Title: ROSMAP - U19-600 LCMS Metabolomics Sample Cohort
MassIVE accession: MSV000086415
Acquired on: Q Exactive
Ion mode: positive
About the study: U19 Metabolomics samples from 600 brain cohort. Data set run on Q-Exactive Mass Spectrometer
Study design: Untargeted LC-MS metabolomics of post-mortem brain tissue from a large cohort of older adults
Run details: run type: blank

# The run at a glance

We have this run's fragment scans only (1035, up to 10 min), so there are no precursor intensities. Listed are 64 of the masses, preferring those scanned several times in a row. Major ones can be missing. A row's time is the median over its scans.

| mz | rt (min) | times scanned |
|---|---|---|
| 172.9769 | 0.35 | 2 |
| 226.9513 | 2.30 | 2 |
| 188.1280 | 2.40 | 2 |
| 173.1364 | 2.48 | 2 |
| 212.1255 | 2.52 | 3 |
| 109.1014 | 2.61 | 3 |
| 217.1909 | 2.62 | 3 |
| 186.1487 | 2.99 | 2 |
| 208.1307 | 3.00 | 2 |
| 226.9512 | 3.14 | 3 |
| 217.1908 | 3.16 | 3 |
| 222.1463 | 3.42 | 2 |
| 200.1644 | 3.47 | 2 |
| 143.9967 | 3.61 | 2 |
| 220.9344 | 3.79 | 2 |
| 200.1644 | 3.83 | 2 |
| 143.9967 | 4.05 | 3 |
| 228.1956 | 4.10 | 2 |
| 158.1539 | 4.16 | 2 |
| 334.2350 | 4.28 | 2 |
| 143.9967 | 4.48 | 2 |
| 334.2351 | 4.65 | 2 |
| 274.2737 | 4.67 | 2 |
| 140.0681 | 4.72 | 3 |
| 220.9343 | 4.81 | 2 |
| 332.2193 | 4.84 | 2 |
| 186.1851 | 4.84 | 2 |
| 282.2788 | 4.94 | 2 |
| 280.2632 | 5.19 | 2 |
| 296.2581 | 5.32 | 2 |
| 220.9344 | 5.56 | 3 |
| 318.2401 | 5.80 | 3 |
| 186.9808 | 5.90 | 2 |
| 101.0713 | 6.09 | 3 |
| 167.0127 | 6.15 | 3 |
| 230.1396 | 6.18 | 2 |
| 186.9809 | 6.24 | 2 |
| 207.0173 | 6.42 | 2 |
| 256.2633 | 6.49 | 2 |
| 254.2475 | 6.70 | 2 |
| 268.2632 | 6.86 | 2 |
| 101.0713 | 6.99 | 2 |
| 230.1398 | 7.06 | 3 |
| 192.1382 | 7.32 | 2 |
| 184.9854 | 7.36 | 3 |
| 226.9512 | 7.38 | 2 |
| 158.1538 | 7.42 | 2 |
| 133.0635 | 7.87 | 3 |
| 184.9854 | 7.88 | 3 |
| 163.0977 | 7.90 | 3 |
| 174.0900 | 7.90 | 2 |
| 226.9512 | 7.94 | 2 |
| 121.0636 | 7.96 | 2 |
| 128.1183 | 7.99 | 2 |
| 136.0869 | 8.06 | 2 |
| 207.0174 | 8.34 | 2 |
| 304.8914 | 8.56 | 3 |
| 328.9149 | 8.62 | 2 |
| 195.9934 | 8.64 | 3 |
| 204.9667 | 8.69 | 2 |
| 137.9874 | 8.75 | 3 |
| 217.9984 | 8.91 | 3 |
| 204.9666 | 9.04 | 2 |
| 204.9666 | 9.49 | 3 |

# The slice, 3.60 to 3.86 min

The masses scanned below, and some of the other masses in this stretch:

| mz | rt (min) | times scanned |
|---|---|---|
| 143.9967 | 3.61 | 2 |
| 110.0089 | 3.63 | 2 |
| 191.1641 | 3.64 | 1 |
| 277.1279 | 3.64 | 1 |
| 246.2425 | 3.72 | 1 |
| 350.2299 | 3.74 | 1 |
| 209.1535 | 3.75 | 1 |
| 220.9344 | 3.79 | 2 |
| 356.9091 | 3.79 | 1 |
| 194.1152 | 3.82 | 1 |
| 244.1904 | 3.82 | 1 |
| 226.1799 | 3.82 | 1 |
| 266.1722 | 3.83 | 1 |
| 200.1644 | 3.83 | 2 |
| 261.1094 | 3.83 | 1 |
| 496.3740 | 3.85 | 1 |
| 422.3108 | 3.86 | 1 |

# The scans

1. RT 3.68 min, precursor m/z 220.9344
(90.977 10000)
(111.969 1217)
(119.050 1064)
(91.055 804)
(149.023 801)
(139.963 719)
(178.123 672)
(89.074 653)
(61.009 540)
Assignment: Likely inorganic or metal-containing ion. This scan alone may not settle the call. Confidence 0.78.

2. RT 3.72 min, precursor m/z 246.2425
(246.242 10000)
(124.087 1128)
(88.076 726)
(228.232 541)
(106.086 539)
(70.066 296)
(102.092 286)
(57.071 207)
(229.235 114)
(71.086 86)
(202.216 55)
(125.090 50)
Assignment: Composition C14H32NO2+; not identified further. Confidence 1.00. Likely class: Fatty Acyls.
Annotated peaks: 57.071: C4H9+ | 71.086: C5H11+ | 202.216: C12H28NO+ loss of C2H4O | 228.232: C14H30NO+ loss of H2O | 246.242: C14H32NO2+ precursor

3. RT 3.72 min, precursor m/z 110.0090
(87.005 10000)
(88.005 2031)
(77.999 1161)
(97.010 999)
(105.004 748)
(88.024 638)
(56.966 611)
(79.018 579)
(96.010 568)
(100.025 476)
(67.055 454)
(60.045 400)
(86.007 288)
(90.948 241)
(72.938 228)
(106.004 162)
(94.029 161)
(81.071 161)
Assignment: Likely magnesium adduct ion: MgC3H4NO2+. Confidence 0.94.

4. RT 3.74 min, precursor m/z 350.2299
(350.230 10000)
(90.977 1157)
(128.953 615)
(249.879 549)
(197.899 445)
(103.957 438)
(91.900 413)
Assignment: Composition C18H33NNaO4+; not identified further. This scan alone may not settle the call.

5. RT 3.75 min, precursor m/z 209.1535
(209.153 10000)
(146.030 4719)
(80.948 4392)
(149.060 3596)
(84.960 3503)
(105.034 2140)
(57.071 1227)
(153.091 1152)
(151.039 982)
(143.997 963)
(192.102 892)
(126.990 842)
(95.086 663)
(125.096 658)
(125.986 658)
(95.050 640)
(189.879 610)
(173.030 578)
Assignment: Composition C13H21O2+; not identified further. This scan alone may not settle the call. Some main peaks are unassigned, so the spectrum may be mixed.

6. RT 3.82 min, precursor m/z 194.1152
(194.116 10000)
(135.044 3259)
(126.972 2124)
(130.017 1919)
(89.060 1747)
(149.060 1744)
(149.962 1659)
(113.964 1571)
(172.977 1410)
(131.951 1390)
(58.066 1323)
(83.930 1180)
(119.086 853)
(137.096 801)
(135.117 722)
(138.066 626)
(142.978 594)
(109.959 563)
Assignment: Likely inorganic or metal-containing ion. This scan alone may not settle the call. Confidence 0.78.

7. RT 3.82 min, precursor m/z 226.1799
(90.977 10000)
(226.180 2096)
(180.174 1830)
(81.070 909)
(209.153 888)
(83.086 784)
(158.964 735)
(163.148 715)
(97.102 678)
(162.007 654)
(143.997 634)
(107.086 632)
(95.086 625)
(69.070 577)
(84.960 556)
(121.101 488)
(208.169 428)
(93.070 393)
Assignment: Ion formula probably C13H24NO2+. Some main peaks are unassigned, so the spectrum may be mixed.

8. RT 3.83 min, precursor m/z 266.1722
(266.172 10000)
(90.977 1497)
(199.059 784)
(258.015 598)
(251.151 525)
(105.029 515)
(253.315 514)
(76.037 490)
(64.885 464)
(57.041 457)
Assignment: Composition C13H25NNaO3+; not identified further. This ion alone may not settle the call.

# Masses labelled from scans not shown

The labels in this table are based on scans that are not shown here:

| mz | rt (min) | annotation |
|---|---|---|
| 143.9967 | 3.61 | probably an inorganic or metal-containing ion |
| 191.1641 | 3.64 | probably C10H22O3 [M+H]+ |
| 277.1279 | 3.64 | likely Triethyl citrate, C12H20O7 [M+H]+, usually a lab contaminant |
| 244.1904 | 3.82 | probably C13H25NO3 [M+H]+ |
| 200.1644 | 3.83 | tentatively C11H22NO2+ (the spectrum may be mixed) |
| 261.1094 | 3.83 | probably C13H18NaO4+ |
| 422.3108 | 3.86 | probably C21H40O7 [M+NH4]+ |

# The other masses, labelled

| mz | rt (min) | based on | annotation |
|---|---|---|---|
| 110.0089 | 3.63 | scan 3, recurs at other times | probably a magnesium adduct ion (perhaps background, or a peak's tail) |
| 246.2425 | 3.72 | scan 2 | C14H32NO2+ |
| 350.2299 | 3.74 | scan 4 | probably C18H33NNaO4+ |
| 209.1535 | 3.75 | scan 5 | probably C13H21O2+ (the spectrum may be mixed) |
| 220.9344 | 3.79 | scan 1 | probably an inorganic or metal-containing ion |
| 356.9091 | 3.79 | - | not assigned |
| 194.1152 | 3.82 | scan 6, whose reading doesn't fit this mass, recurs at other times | not assigned (perhaps background, or a peak's tail) |
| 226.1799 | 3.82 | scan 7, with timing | probably [M+H-H2O]+ of the molecule that gives 244.1904 (C13H25NO3) |
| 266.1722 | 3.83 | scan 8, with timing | probably [M+Na]+ of the molecule that gives 244.1904 (C13H25NO3) |
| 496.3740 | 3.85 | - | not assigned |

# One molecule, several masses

- At 3.82 min, 3 masses probably come from one molecule, C13H25NO3: 244.1904 [M+H]+, 266.1722 [M+Na]+ and 226.1799 [M+H-H2O]+.